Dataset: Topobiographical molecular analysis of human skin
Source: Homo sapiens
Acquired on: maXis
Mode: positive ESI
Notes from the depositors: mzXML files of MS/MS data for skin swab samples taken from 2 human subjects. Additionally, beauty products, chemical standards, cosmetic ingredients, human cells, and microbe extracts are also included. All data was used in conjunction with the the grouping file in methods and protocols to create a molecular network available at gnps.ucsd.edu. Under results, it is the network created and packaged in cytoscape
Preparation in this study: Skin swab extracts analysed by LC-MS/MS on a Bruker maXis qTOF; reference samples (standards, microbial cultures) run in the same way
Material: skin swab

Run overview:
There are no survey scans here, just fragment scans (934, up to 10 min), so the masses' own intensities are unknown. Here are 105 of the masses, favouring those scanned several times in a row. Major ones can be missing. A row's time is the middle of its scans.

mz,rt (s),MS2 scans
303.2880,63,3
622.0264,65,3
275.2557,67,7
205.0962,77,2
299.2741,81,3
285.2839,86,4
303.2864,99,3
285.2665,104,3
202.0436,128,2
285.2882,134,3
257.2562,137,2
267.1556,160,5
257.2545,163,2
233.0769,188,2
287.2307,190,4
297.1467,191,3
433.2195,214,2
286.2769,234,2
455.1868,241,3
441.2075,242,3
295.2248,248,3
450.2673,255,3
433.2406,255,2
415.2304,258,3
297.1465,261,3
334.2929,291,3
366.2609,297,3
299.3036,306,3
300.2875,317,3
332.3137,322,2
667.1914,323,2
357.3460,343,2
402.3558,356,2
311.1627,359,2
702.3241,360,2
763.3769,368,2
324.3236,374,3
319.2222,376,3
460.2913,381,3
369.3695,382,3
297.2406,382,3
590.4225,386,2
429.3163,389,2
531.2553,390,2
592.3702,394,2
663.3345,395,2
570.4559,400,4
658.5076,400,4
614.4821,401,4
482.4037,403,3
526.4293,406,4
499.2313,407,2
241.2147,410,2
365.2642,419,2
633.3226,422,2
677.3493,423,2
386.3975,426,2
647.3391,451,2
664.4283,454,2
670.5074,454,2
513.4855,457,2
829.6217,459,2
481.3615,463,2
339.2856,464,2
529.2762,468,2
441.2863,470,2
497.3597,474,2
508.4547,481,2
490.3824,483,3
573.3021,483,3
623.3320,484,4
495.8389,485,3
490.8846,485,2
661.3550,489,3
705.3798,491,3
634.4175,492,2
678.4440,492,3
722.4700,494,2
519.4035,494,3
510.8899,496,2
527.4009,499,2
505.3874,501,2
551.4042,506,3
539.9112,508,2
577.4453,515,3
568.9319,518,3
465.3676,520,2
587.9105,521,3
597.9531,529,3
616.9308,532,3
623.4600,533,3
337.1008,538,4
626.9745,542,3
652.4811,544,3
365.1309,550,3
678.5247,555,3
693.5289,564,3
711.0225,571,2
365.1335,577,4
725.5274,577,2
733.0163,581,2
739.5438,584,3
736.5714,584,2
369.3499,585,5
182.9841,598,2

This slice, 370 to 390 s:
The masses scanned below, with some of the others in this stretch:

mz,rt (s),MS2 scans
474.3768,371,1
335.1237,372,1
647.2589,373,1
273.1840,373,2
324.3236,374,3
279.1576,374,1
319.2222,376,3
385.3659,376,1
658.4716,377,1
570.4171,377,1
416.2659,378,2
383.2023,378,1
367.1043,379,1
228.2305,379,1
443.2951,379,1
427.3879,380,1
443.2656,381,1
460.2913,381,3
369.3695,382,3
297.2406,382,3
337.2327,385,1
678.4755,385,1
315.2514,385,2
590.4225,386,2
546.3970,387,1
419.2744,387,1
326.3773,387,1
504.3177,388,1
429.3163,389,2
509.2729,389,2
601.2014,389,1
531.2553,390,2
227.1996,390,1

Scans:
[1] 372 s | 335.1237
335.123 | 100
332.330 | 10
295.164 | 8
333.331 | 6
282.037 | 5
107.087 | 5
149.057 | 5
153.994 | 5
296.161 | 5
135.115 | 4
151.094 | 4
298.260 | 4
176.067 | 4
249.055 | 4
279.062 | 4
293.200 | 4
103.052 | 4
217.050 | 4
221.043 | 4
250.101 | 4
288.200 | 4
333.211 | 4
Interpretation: Ion formula probably C19H20NaO4+. This ion alone may not settle the call.

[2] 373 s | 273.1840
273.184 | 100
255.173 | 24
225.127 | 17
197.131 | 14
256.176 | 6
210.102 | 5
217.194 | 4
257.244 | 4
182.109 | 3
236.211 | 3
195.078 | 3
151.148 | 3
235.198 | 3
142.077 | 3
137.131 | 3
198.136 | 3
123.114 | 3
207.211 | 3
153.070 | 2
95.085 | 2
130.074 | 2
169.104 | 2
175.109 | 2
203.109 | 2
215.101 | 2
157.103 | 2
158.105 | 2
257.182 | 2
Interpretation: [M+H]+ of C18H24O2; a weak lead is Galaxolidone, CC1COC(=O)c2cc3c(cc21)C(C)(C)C(C)C3(C)C or something close to it.
Structure candidates for C18H24O2 [M+H]+, most likely first:
  0.43 Galaxolidone, CC1COC(=O)c2cc3c(cc21)C(C)(C)C(C)C3(C)C
  0.57 something else
Assigned peaks:
  m/z 95.085 C7H11+
  m/z 123.114 C9H15+
  m/z 137.131 C10H17+
  m/z 151.148 C11H19+
  m/z 175.109 C12H15O+ (C6H10O lost)
  m/z 197.131 C15H17+ (C3H8O2 lost)
  m/z 217.194 C16H25+ (C2O2 lost)
  m/z 225.127 C16H17O+
  m/z 255.173 C18H23O+ (H2O lost)
  m/z 273.184 C18H25O2+ (precursor)

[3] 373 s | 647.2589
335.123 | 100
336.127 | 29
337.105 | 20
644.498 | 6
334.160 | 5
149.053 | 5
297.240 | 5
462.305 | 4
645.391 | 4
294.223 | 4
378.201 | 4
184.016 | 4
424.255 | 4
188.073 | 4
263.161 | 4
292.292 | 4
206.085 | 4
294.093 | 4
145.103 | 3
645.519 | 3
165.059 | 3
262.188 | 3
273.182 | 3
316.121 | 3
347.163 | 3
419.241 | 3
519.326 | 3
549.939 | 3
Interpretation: Ion formula probably C38H40NaO8+. This scan alone may not settle the call.

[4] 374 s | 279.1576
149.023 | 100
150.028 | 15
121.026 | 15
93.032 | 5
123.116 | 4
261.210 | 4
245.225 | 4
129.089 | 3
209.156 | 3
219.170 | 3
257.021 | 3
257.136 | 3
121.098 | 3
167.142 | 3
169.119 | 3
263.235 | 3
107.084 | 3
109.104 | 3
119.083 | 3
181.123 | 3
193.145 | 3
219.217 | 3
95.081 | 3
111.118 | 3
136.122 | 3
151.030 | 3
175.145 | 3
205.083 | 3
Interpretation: [M+H]+ of C16H22O4; a weak lead is Dibutyl phthalate, CCCCOC(=O)c1ccccc1C(=O)OCCCC or something close to it. Likely class: Benzene and substituted derivatives.
Structure candidates for C16H22O4 [M+H]+, most likely first:
  0.12 Dibutyl phthalate, CCCCOC(=O)c1ccccc1C(=O)OCCCC
  0.06 Octyl hydrogen phthalate, CCCCCCCCOC(=O)c1ccccc1C(=O)O
  0.05 Butyl isobutyl phthalate, CCCCOC(=O)c1ccccc1C(=O)OCC(C)C
  0.05 Diisobutyl phthalate, CC(C)COC(=O)c1ccccc1C(=O)OCC(C)C
  0.03 2-(2-methylheptoxycarbonyl)benzoic acid, CCCCCC(C)COC(=O)c1ccccc1C(=O)O
  0.69 something else
Assigned peaks:
  m/z 93.032 C6H5O+
  m/z 121.026 C7H5O2+
  m/z 123.116 C9H15+
  m/z 149.023 C8H5O3+

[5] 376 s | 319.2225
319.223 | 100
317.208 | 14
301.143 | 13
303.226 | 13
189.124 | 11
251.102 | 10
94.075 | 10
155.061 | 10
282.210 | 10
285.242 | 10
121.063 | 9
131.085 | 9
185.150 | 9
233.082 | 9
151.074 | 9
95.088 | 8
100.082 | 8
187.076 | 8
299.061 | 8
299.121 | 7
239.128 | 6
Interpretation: Ion formula probably C18H32NaO3+. This ion alone may not settle the call.

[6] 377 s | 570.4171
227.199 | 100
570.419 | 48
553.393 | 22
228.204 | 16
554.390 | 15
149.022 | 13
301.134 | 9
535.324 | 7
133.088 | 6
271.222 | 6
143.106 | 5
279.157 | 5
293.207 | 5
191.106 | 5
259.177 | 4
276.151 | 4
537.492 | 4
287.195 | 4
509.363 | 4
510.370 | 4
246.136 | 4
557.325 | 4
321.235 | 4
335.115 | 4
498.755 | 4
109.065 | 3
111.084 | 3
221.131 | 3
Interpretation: Ion formula probably C28H60NO10+.
Structure candidates for C28H56O10 [M+NH4]+, most likely first:
  0.45 CCCCCCCCCCCC(=O)OCCOCCOCCOCCOCCOCCOCCOCCO
  0.55 something else
Assigned peaks:
  m/z 143.106 C8H15O2+
  m/z 149.022 C8H5O3+
  m/z 191.106 C12H15O2+
  m/z 227.199 C14H27O2+
  m/z 279.157 C16H23O4+
  m/z 293.207 C18H29O3+
  m/z 553.393 C28H57O10+ (NH3 lost)
  m/z 554.390 C27H56NO10+ (CH4 lost)
  m/z 570.419 C28H60NO10+ (precursor)

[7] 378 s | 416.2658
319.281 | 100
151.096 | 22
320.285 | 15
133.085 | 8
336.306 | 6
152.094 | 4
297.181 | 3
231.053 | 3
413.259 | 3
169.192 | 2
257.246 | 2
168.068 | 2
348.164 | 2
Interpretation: [M+NH4]+ of C18H38O7S; a weak lead is 2-[2-(2-dodecoxyethoxy)ethoxy]ethyl hydrogen sulfate, CCCCCCCCCCCCOCCOCCOCCOS(=O)(=O)O or something close to it.
Assigned peaks:
  m/z 133.085 C6H13O3+
  m/z 151.096 C6H15O4+
  m/z 319.281 C18H39O4+ (H3NO3S lost)

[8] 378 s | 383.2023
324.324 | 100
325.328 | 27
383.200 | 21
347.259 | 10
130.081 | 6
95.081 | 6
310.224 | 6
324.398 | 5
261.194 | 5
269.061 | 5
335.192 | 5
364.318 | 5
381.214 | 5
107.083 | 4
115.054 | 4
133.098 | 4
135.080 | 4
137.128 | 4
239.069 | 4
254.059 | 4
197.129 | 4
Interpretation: Ion formula probably C18H32NaO7+. This ion alone may not settle the call. Much of the strong signal is not assigned to this ion.

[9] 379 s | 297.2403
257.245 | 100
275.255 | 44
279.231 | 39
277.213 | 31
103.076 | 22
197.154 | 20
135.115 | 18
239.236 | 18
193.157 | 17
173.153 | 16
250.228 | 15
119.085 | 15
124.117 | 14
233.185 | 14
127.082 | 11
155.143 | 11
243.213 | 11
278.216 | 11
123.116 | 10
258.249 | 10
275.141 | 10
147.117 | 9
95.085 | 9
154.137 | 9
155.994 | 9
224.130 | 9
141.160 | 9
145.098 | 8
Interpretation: Ion formula probably C18H33O3+.
Assigned peaks:
  m/z 95.085 C7H11+
  m/z 103.076 C5H11O2+
  m/z 119.085 C9H11+
  m/z 123.116 C9H15+
  m/z 135.115 C10H15+
  m/z 147.117 C11H15+
  m/z 155.143 C10H19O+
  m/z 173.153 C10H21O2+
  m/z 193.157 C13H21O+
  m/z 197.154 C12H21O2+
  m/z 239.236 C16H31O+ (C2H2O2 lost)
  m/z 279.231 C18H31O2+ (H2O lost)

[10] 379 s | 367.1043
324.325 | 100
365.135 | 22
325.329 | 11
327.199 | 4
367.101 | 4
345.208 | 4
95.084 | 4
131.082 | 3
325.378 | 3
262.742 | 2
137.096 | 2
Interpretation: Ion formula probably C20H21ClNaO3+. This ion alone may not settle the call. Much of the strong signal is not assigned to this ion.

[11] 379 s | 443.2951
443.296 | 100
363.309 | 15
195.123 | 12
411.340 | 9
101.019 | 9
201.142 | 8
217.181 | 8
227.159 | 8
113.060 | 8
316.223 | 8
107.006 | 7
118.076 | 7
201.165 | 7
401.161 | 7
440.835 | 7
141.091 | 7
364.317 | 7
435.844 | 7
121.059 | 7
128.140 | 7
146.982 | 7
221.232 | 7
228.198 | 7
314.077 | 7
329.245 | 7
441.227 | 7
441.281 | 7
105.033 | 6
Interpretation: The ion is C22H44NaO7+. This ion alone may not settle the call.

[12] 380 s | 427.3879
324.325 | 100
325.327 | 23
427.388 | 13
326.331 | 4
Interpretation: [M+H]+ of C25H50N2O3; a weak lead is carboxymethyl-dimethyl-[3-(octadecanoylamino)propyl]azanium, CCCCCCCCCCCCCCCCCC(=O)NCCC[N+](C)(C)CC(=O)[O-] or something close to it.
Assigned peaks:
  m/z 324.325 C21H42NO+
  m/z 427.388 C25H51N2O3+ (precursor)

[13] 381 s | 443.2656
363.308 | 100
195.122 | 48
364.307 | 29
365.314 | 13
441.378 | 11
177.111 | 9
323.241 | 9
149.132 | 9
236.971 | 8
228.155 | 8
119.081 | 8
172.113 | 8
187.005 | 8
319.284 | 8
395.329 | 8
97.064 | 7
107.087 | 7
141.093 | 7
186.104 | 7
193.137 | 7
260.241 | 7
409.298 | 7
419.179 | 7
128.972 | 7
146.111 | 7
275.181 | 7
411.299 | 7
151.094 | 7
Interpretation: [M+H]+ of C20H42O8S; a weak lead is CCCCCCCCCCCCOCCOCCOCCOCCOS(=O)(=O)O or something close to it. Likely class: Organic sulfuric acids and derivatives. This scan alone may not settle the call.
Assigned peaks:
  m/z 97.064 C6H9O+
  m/z 107.087 C8H11+
  m/z 149.132 C11H17+
  m/z 177.111 C8H17O4+
  m/z 187.005 C7H7O4S+
  m/z 195.122 C8H19O5+
  m/z 275.181 C14H27O5+
  m/z 319.284 C18H39O4+
  m/z 323.241 C16H35O6+
  m/z 363.308 C20H43O5+ (SO3 lost)

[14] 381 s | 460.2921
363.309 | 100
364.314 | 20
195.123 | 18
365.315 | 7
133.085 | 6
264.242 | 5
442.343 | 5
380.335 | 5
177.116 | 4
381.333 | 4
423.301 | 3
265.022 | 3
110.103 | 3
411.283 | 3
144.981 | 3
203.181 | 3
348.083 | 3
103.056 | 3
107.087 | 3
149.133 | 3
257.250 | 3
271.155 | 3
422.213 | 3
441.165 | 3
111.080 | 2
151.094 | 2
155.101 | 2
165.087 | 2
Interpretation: Appears at about the same time as scan 13, and together they fit one molecule, C20H42O8S, as [M+H]+ there and [M+NH4]+ here. [M+NH4]+ of C20H42O8S; a weak lead is CCCCCCCCCCCCOCCOCCOCCOCCOS(=O)(=O)O or something close to it. Likely class: Organic sulfuric acids and derivatives.
Assigned peaks:
  m/z 133.085 C6H13O3+
  m/z 195.123 C8H19O5+
  m/z 363.309 C20H43O5+ (H3NO3S lost)

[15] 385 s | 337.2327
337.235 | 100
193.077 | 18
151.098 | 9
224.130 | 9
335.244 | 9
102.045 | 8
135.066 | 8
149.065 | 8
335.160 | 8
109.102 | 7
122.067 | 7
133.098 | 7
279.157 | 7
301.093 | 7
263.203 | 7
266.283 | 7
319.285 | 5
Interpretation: The ion is C18H34NaO4+. This ion alone may not settle the call.

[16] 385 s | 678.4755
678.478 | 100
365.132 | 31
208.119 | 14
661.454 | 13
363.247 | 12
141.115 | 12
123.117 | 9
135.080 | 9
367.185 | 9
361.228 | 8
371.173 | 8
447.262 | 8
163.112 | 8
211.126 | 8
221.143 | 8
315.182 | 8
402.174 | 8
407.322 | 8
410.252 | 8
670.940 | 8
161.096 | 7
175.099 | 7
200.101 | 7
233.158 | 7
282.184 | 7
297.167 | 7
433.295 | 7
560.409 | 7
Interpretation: Ion formula probably C35H68NO11+. This scan alone may not settle the call.
Assigned peaks:
  m/z 123.117 C9H15+
  m/z 135.080 C9H11O+
  m/z 161.096 C11H13O+
  m/z 163.112 C11H15O+
  m/z 208.119 C8H18NO5+
  m/z 282.184 C19H24NO+
  m/z 297.167 C16H25O5+
  m/z 363.247 C22H35O4+
  m/z 367.185 C23H27O4+
  m/z 560.409 C30H58NO8+
  m/z 661.454 C35H65O11+ (NH3 lost)
  m/z 678.478 C35H68NO11+ (precursor)

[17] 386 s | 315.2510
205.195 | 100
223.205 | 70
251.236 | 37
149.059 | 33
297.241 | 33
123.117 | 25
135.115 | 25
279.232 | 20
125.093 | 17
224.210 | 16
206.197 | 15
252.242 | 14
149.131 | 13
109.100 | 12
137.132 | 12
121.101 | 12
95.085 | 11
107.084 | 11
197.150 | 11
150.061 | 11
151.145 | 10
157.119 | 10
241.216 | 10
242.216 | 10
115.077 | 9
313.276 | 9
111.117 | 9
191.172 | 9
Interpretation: Likely the lipid MG 15:1 (C18H34O4, [M+H]+).
Assigned peaks:
  m/z 95.085 C7H11+
  m/z 107.084 C8H11+
  m/z 109.100 C8H13+
  m/z 111.117 C8H15+
  m/z 121.101 C9H13+
  m/z 123.117 C9H15+
  m/z 135.115 C10H15+
  m/z 137.132 C10H17+
  m/z 149.131 C11H17+
  m/z 205.195 C15H25+
  m/z 223.205 C15H27O+ (C3H8O3 lost)
  m/z 241.216 C15H29O2+ (C3H6O2 lost)
  m/z 251.236 C17H31O+ (CH2O2 + H2O lost)
  m/z 279.232 C18H31O2+ (2 H2O lost)
  m/z 297.241 C18H33O3+ (H2O lost)

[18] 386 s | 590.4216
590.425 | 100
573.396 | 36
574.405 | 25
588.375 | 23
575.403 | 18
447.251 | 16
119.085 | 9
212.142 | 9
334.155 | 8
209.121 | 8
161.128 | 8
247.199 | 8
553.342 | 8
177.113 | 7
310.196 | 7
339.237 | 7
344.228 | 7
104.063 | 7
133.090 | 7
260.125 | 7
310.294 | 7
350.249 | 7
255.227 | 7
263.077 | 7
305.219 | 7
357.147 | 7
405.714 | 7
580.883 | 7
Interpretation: The ion is C31H60NO9+. This scan alone may not settle the call.
Assigned peaks:
  m/z 119.085 C9H11+
  m/z 212.142 C15H18N+
  m/z 260.125 C15H18NO3+
  m/z 339.237 C16H35O7+
  m/z 350.249 C17H36NO6+
  m/z 573.396 C31H57O9+ (NH3 lost)
  m/z 590.425 C31H60NO9+ (precursor)

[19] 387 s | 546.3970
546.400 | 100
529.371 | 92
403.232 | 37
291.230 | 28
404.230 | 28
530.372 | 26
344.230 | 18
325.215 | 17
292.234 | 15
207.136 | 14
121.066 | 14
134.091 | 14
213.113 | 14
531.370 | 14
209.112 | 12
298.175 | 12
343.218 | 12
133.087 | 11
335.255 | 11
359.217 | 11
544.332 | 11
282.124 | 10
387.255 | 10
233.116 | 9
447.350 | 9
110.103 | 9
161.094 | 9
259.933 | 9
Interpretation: Ion formula probably C29H56NO8+. This scan alone may not settle the call.
Assigned peaks:
  m/z 121.066 C8H9O+
  m/z 161.094 C11H13O+
  m/z 207.136 C13H19O2+
  m/z 233.116 C14H17O3+
  m/z 291.230 C19H31O2+
  m/z 403.232 C20H35O8+
  m/z 404.230 C19H34NO8+
  m/z 529.371 C29H53O8+ (NH3 lost)
  m/z 546.400 C29H56NO8+ (precursor)

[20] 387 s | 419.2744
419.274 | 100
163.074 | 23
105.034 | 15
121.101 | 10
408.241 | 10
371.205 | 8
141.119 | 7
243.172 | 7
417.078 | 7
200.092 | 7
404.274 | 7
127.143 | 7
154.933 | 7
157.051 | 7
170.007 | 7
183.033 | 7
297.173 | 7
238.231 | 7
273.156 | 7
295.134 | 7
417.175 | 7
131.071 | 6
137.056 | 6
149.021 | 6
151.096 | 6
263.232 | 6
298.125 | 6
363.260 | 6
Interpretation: Ion formula probably C23H40NaO5+. This ion alone may not settle the call.

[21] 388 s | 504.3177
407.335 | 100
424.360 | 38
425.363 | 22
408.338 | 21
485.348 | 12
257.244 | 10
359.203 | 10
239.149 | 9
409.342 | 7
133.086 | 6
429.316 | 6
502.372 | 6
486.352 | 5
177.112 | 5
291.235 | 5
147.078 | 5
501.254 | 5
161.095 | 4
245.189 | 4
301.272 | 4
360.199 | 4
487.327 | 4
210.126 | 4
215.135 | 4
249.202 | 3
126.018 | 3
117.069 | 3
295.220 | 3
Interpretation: [M+NH4]+ of C22H46O9S; a weak lead is C12-alkyl-5-ethoxy-sulfate, CCCCCCCCCCCCOCCOCCOCCOCCOCCOS(=O)(=O)O or something close to it.
Assigned peaks:
  m/z 133.086 C6H13O3+
  m/z 161.095 C11H13O+
  m/z 177.112 C8H17O4+
  m/z 239.149 C10H23O6+
  m/z 245.189 C17H25O+
  m/z 257.244 C16H33O2+
  m/z 291.235 C16H35O2S+
  m/z 301.272 C18H37O3+
  m/z 407.335 C22H47O6+ (H3NO3S lost)

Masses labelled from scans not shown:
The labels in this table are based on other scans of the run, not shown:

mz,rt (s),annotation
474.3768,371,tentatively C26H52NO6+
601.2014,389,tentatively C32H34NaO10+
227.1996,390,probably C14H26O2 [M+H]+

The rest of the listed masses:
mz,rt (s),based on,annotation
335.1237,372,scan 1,tentatively C19H20NaO4+
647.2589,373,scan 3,tentatively C38H40NaO8+
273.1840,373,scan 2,"tentatively Galaxolidone or an isomer, C18H24O2 [M+H]+, usually a lab contaminant"
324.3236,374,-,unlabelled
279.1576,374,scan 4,"tentatively Dibutyl phthalate or an isomer, C16H22O4 [M+H]+, usually a lab contaminant"
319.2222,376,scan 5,tentatively C18H32NaO3+
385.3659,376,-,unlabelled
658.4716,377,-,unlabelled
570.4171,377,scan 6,tentatively C28H60NO10+
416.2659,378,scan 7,"tentatively 2-[2-(2-dodecoxyethoxy)ethoxy]ethyl hydrogen sulfate or an isomer, C18H38O7S [M+NH4]+, usually a lab contaminant"
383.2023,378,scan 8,tentatively C18H32NaO7+ (the spectrum may be mixed)
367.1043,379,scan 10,tentatively C20H21ClNaO3+ (the spectrum may be mixed)
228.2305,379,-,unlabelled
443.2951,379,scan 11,probably C22H44NaO7+
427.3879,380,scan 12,"tentatively carboxymethyl-dimethyl-[3-(octadecanoylamino)propyl]azanium or an isomer, C25H50N2O3 [M+H]+, usually a lab contaminant"
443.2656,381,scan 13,"tentatively CCCCCCCCCCCCOCCOCCOCCOCCOS(=O)(=O)O or an isomer, C20H42O8S [M+H]+, usually a lab contaminant"
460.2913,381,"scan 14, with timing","probably [M+NH4]+ of the molecule that gives 443.2656 (tentatively CCCCCCCCCCCCOCCOCCOCCOCCOS(=O)(=O)O or an isomer), usually a lab contaminant"
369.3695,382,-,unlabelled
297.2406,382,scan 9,tentatively C18H33O3+
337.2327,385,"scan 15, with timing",probably [M+Na]+ of the molecule that gives 315.2514 (likely MG 15:1)
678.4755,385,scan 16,tentatively C35H68NO11+
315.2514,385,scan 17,"likely MG 15:1, C18H34O4 [M+H]+"
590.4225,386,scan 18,probably C31H60NO9+
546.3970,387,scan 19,tentatively C29H56NO8+
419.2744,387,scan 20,tentatively C23H40NaO5+
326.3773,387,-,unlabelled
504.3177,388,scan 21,"tentatively C12-alkyl-5-ethoxy-sulfate or an isomer, C22H46O9S [M+NH4]+, usually a lab contaminant"
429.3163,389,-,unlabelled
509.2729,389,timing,"probably [M+Na]+ of the molecule that gives 504.3177 (tentatively C12-alkyl-5-ethoxy-sulfate or an isomer), usually a lab contaminant"
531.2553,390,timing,"probably [M+2Na-H]+ of the molecule that gives 504.3177 (tentatively C12-alkyl-5-ethoxy-sulfate or an isomer), usually a lab contaminant"

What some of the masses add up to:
- At 381 s, 2 masses probably come from one molecule, tentatively CCCCCCCCCCCCOCCOCCOCCOCCOS(=O)(=O)O or an isomer (C20H42O8S), usually a lab contaminant: 443.2656 [M+H]+ and 460.2913 [M+NH4]+.
- At 385 s, 2 masses probably come from one molecule, likely MG 15:1 (C18H34O4): 315.2514 [M+H]+ and 337.2327 [M+Na]+.
- At 388 s, 3 masses probably come from one molecule, tentatively C12-alkyl-5-ethoxy-sulfate or an isomer (C22H46O9S), usually a lab contaminant: 504.3177 [M+NH4]+, 509.2729 [M+Na]+ and 531.2553 [M+2Na-H]+.